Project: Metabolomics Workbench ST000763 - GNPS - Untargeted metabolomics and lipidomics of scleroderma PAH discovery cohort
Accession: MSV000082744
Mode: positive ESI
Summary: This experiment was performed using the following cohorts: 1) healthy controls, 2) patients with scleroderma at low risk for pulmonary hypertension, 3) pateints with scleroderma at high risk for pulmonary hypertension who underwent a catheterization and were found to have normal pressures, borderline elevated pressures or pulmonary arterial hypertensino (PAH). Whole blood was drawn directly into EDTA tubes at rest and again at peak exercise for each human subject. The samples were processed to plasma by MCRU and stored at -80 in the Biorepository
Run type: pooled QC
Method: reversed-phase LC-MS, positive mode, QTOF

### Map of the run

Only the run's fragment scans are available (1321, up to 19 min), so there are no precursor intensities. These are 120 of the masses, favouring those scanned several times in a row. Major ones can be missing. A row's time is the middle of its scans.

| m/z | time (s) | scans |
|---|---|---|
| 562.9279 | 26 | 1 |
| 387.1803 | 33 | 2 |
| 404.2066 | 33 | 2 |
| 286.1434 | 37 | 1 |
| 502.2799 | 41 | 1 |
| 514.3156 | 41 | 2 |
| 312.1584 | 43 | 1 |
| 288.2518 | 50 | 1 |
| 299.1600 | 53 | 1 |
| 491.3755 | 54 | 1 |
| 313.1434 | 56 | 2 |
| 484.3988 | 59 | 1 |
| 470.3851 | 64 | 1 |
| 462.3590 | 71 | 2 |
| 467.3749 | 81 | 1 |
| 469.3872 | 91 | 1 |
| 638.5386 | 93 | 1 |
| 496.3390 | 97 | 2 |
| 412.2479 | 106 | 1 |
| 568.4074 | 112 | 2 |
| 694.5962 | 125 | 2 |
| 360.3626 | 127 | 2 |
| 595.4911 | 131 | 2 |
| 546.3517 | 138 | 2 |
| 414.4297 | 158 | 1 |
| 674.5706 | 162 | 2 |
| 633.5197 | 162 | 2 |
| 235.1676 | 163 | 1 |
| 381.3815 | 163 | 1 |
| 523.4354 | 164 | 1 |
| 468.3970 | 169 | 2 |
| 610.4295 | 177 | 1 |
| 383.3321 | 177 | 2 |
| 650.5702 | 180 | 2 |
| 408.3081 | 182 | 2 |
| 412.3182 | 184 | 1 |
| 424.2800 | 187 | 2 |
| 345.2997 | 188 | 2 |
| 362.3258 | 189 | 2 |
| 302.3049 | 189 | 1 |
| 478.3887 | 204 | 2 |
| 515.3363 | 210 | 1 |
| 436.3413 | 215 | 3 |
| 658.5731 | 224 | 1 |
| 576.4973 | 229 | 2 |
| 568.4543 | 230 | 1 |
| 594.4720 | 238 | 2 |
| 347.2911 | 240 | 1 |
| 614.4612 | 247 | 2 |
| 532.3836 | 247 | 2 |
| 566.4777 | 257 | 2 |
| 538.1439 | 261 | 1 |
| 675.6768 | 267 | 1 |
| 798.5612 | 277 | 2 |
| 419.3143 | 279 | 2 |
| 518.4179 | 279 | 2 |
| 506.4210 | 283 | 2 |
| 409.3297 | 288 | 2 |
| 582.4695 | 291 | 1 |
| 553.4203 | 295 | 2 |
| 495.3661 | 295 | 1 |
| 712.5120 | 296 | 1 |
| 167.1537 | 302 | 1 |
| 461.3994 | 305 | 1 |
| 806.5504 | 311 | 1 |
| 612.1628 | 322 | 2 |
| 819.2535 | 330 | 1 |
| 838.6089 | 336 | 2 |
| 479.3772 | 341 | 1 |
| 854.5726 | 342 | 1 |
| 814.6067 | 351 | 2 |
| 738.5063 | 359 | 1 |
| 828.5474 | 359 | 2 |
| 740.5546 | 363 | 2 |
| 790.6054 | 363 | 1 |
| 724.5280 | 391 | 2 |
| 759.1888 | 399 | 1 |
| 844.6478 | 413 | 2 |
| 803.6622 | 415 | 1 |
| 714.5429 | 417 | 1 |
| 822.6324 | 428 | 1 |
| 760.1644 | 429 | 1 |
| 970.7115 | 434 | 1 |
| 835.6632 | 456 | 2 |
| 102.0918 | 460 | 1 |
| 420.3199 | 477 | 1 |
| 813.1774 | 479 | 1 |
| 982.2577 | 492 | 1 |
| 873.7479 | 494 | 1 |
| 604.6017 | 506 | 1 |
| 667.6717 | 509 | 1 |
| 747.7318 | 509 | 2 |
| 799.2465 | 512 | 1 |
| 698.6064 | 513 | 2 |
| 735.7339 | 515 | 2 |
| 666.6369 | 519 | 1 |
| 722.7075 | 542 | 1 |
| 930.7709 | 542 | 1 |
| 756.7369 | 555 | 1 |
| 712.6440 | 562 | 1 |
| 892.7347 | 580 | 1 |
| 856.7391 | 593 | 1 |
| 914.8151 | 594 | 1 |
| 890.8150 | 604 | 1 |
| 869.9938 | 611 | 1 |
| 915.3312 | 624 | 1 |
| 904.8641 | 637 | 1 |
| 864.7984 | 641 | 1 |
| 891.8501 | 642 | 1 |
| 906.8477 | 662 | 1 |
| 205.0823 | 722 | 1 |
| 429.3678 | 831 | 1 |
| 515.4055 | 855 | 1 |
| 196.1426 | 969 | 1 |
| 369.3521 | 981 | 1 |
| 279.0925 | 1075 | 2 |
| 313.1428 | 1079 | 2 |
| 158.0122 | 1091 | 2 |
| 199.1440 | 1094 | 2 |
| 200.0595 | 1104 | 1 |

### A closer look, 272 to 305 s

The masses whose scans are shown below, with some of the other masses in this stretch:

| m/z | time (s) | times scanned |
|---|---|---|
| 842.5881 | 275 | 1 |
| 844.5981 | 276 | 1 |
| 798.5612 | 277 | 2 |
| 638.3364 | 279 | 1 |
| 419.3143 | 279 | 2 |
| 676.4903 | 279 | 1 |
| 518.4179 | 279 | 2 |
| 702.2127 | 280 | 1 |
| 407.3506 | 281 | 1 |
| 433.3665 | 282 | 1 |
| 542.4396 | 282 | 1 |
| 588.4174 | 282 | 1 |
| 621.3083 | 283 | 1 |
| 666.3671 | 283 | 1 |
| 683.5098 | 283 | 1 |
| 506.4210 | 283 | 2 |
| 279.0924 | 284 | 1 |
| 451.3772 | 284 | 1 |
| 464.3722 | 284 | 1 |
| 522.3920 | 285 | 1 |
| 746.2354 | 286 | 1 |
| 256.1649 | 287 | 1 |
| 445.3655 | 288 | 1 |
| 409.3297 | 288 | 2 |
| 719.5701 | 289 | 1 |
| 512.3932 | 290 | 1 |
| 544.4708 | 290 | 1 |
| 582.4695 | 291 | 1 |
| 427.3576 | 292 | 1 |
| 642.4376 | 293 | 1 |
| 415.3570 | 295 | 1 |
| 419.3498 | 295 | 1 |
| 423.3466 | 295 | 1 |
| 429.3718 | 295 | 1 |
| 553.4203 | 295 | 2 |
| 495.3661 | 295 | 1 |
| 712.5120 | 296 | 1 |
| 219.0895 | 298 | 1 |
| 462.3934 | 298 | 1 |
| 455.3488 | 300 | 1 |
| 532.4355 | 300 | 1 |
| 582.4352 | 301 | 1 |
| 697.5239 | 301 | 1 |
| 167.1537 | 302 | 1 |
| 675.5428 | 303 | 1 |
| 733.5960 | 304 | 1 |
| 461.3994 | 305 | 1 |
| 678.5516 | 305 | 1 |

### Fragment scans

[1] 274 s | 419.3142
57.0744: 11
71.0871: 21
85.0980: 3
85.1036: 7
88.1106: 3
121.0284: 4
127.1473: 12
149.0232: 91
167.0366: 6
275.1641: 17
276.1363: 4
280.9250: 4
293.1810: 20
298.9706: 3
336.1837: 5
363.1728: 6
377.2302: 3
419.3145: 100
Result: Ion formula C26H43O4+; adduct and structure open. Estimated probability 0.98. Class: Benzene and substituted derivatives. This scan alone may not settle the call.
Structure candidates for C26H42O4 [M+H]+, most likely first:
Diisononyl phthalate, CC(C)CCCCCCOC(=O)c1ccccc1C(=O)OCCCCCCC(C)C (0.25)
bis(3,4,4-trimethylhexyl) benzene-1,2-dicarboxylate, CCC(C)(C)C(C)CCOC(=O)c1ccccc1C(=O)OCCC(C)C(C)(C)CC (0.07)
bis(4,5-dimethylheptyl) benzene-1,2-dicarboxylate, CCC(C)C(C)CCCOC(=O)c1ccccc1C(=O)OCCCC(C)C(C)CC (0.07)
none of these (0.61)
Annotated peaks:
121.0284 = C7H5O2+
149.0232 = C8H5O3+
275.1641 = C17H23O3+
419.3145 = C26H43O4+ precursor

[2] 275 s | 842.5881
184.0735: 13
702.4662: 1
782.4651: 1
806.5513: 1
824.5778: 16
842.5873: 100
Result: Ion formula probably C46H85NO10P+. Estimated probability 0.65.
Annotated peaks:
184.0735 = C5H15NO4P+
824.5778 = C46H83NO9P+
842.5873 = C46H85NO10P+ precursor

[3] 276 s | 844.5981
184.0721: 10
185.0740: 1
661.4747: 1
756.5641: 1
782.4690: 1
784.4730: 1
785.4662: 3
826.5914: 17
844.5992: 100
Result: Ion formula probably C46H85NO10P+. What was isolated is the M+2 isotope of that ion.

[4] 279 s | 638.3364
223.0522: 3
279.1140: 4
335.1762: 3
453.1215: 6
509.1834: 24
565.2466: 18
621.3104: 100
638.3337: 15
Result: Ion formula probably C33H54NO7P2+. Estimated probability 0.59.
Structure candidates for C33H50O7P2 [M+NH4]+, most likely first:
CC(C)(C)c1ccc(OP2OCC3(CO2)COP(=O)(Oc2ccc(C(C)(C)C)cc2C(C)(C)C)OC3)c(C(C)(C)C)c1 (0.39)
none of these (0.61)
Annotated peaks:
453.1215 = C21H27O7P2+
565.2466 = C29H43O7P2+
621.3104 = C33H51O7P2+
638.3337 = C33H54NO7P2+ precursor

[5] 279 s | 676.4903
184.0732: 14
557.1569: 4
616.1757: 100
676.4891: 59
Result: Ion formula C36H71NO8P+; adduct and structure open. This scan alone may not settle the call. Much of the strong signal is not assigned to this ion.

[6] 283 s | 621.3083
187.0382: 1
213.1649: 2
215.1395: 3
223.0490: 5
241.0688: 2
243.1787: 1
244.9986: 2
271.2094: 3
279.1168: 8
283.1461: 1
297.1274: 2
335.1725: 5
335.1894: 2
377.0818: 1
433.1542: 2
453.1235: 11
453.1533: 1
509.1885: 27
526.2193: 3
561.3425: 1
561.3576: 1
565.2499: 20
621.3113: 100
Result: Likely formula C33H50O7P2 ([M+H]+, ion C33H51O7P2+). Estimated probability 0.92. Class: Benzene and substituted derivatives.
Annotated peaks:
213.1649 = C16H21+
223.0490 = C4H17O6P2+
244.9986 = C5H11O7P2+
283.1461 = C15H24O3P+
335.1894 = C16H33O3P2+
433.1542 = C19H31O7P2+
453.1235 = C21H27O7P2+
509.1885 = C25H35O7P2+
565.2499 = C29H43O7P2+
621.3113 = C33H51O7P2+ precursor

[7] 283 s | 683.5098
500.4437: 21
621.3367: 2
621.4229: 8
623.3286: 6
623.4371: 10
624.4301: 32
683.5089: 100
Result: Ion formula C36H73N2NaO6P+; adduct and structure open. This scan alone may not settle the call.

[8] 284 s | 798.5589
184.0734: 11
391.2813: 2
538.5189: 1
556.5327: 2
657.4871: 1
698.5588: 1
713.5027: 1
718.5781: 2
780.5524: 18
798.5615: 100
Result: A weak lead: PC 36:4;O, C44H80NO9P, [M+H]+. Estimated probability 0.57.
Annotated peaks:
184.0734 = C5H15NO4P+
538.5189 = C34H68NO3+
556.5327 = C34H70NO4+
657.4871 = C37H70O7P+
780.5524 = C44H79NO8P+
798.5615 = C44H81NO9P+ precursor

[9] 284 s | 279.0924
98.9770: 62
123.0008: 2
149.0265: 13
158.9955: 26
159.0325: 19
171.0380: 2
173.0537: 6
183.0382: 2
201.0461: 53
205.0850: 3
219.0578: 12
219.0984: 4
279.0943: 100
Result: Ion formula C18H16OP+; adduct and structure open.

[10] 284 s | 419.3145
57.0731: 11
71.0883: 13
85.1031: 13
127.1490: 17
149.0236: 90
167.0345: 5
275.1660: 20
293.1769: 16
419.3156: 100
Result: Likely Diisononyl phthalate, CC(C)CCCCCCOC(=O)c1ccccc1C(=O)OCCCCCCC(C)C or a close isomer (C26H42O4, [M+H]+). Estimated probability 0.76. Class: Benzene and substituted derivatives.
Annotated peaks:
127.1490 = C9H19+
149.0236 = C8H5O3+
167.0345 = C8H7O4+
275.1660 = C17H23O3+
293.1769 = C17H25O4+
419.3156 = C26H43O4+ precursor

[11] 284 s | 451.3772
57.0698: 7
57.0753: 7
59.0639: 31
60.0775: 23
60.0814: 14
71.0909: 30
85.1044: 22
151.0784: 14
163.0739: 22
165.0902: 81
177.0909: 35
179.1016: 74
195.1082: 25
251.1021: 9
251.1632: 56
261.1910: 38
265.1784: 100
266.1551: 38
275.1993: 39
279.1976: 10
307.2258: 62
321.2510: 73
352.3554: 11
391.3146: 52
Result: Low-mass fragments fit 60.0814 C3H10N+, 57.0698 C4H9+.

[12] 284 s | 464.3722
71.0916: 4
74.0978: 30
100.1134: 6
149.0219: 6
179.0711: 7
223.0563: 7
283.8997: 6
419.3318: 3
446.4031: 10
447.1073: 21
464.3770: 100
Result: Ion formula probably C28H50NO4+. This scan alone may not settle the call.

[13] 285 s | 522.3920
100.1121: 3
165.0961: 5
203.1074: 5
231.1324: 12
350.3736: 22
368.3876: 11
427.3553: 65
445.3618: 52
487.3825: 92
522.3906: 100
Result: Ion formula probably C27H57NO6P+. This scan alone may not settle the call.

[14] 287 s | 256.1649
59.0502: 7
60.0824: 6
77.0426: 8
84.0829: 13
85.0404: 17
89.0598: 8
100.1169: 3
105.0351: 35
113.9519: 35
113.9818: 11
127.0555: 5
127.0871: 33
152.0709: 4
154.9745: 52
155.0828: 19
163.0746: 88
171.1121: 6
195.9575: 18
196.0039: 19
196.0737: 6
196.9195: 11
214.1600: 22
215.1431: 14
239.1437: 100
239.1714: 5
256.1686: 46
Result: Ion formula probably C12H22N3O3+. This scan alone may not settle the call.

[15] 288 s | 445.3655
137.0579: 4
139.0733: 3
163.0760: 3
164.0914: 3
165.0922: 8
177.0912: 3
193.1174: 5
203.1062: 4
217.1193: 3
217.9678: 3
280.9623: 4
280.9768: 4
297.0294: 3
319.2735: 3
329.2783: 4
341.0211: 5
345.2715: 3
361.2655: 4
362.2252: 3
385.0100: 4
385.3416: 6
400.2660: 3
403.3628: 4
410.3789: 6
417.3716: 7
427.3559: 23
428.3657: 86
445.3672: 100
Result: Ion formula probably C29H49O3+. Estimated probability 0.77.
Structure candidates for C29H48O3 [M+H]+, most likely first:
CCC(CCC(C)C1CCC2=C3C(O)C4OC45CC(O)CCC5(C)C3CCC21C)C(C)C (0.16)
CC(CCC(C)C1CCC2C3=CC(O)C4(O)CC(O)CCC4(C)C3CCC21C)C1CC1C (0.04)
none of these (0.80)
Annotated peaks:
165.0922 = C10H13O2+
203.1062 = C13H15O2+
417.3716 = C28H49O2+
427.3559 = C29H47O2+
428.3657 = C29H48O2+•
445.3672 = C29H49O3+ precursor

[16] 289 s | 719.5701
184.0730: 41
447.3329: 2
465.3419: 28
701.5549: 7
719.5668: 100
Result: Likely formula C39H79N2O7P ([M+H]+, ion C39H80N2O7P+). Estimated probability 0.92.
Annotated peaks:
184.0730 = C5H15NO4P+
719.5668 = C39H80N2O7P+ precursor

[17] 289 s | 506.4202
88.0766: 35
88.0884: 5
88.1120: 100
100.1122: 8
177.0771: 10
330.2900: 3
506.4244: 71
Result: Low-mass fragments fit 100.1122 C6H14N+, 88.1120 C5H14N+, 88.0766 C4H10NO+.

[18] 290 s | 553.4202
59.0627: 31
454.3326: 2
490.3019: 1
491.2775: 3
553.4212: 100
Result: Ion formula probably C31H57N2O6+. This ion alone may not settle the call.

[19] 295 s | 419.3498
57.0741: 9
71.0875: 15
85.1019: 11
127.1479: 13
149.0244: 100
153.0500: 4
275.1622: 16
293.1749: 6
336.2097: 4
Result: Low-mass fragments fit 127.1479 C9H19+, 85.1019 C6H13+.

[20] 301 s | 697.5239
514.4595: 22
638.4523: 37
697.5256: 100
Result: [M+Na]+ of SM 32:1;O2, C37H75N2O6P. Estimated probability 0.96.
Annotated peaks:
514.4595 = C32H61NNaO2+
638.4523 = C34H66NNaO6P+
697.5256 = C37H75N2NaO6P+ precursor

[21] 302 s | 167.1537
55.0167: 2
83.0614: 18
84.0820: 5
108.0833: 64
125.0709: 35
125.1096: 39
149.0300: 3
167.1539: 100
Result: Ion formula probably C10H19N2+. The call may need more than this one scan. Much of the strong signal is not assigned to this ion.

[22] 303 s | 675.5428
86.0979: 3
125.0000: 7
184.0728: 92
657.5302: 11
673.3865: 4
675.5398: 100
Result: Appears at about the same time as scan 20, and the two masses fit one molecule, C37H75N2O6P, as [M+Na]+ there and [M+H]+ here. Lipid: SM 32:1;O2 (C37H75N2O6P, [M+H]+).
Annotated peaks:
125.0000 = C2H6O4P+
184.0728 = C5H15NO4P+
675.5398 = C37H76N2O6P+ precursor

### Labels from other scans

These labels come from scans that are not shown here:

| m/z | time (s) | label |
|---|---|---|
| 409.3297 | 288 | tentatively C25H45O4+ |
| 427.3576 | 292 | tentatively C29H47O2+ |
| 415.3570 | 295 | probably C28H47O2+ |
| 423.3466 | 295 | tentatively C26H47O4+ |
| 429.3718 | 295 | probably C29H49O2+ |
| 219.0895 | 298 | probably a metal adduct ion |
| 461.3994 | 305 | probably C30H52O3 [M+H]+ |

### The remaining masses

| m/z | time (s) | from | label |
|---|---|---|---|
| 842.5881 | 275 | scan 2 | tentatively C46H85NO10P+ |
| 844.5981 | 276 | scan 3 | perhaps an isotope peak of C46H85NO10P+ |
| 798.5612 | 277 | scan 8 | tentatively PC 36:4;O, C44H80NO9P [M+H]+ |
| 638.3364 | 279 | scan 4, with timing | probably [M+NH4]+ of the molecule that gives 621.3083 (C33H50O7P2) |
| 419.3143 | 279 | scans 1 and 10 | likely Diisononyl phthalate or an isomer, C26H42O4 [M+H]+, usually a lab contaminant |
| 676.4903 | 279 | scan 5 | probably C36H71NO8P+ (the spectrum may be mixed) |
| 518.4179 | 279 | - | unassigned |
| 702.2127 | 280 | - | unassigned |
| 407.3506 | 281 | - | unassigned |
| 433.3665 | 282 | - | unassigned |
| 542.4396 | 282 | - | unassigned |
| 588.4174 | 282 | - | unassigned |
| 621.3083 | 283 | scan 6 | probably C33H50O7P2 [M+H]+ |
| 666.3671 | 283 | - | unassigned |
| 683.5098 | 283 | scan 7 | probably C36H73N2NaO6P+ |
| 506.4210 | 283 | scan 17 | unassigned |
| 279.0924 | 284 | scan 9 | probably C18H16OP+ |
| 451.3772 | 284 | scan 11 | unassigned |
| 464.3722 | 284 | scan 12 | tentatively C28H50NO4+ |
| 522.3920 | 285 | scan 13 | tentatively C27H57NO6P+ |
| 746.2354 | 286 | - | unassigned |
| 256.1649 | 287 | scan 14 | tentatively C12H22N3O3+ |
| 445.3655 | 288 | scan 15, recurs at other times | tentatively C29H49O3+ (perhaps background, or a peak's tail) |
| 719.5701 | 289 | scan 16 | probably C39H79N2O7P [M+H]+ |
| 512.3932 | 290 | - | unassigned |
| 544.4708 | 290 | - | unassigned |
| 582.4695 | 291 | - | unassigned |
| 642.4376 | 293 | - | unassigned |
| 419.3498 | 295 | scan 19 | unassigned |
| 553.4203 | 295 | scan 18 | tentatively C31H57N2O6+ |
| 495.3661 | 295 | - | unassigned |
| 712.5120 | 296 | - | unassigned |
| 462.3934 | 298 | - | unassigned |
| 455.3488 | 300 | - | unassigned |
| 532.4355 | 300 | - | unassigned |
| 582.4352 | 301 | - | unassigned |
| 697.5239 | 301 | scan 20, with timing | probably [M+Na]+ of the molecule that gives 675.5428 (SM 32:1;O2) |
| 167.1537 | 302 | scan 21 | tentatively C10H19N2+ (the spectrum may be mixed) |
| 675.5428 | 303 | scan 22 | SM 32:1;O2, C37H75N2O6P [M+H]+ |
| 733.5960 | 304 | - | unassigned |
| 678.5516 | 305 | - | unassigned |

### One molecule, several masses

- At 283 s, 2 masses probably come from one molecule, C33H50O7P2: 621.3083 [M+H]+ and 638.3364 [M+NH4]+.
- At 303 s, 2 masses probably come from one molecule, SM 32:1;O2 (C37H75N2O6P): 675.5428 [M+H]+ and 697.5239 [M+Na]+.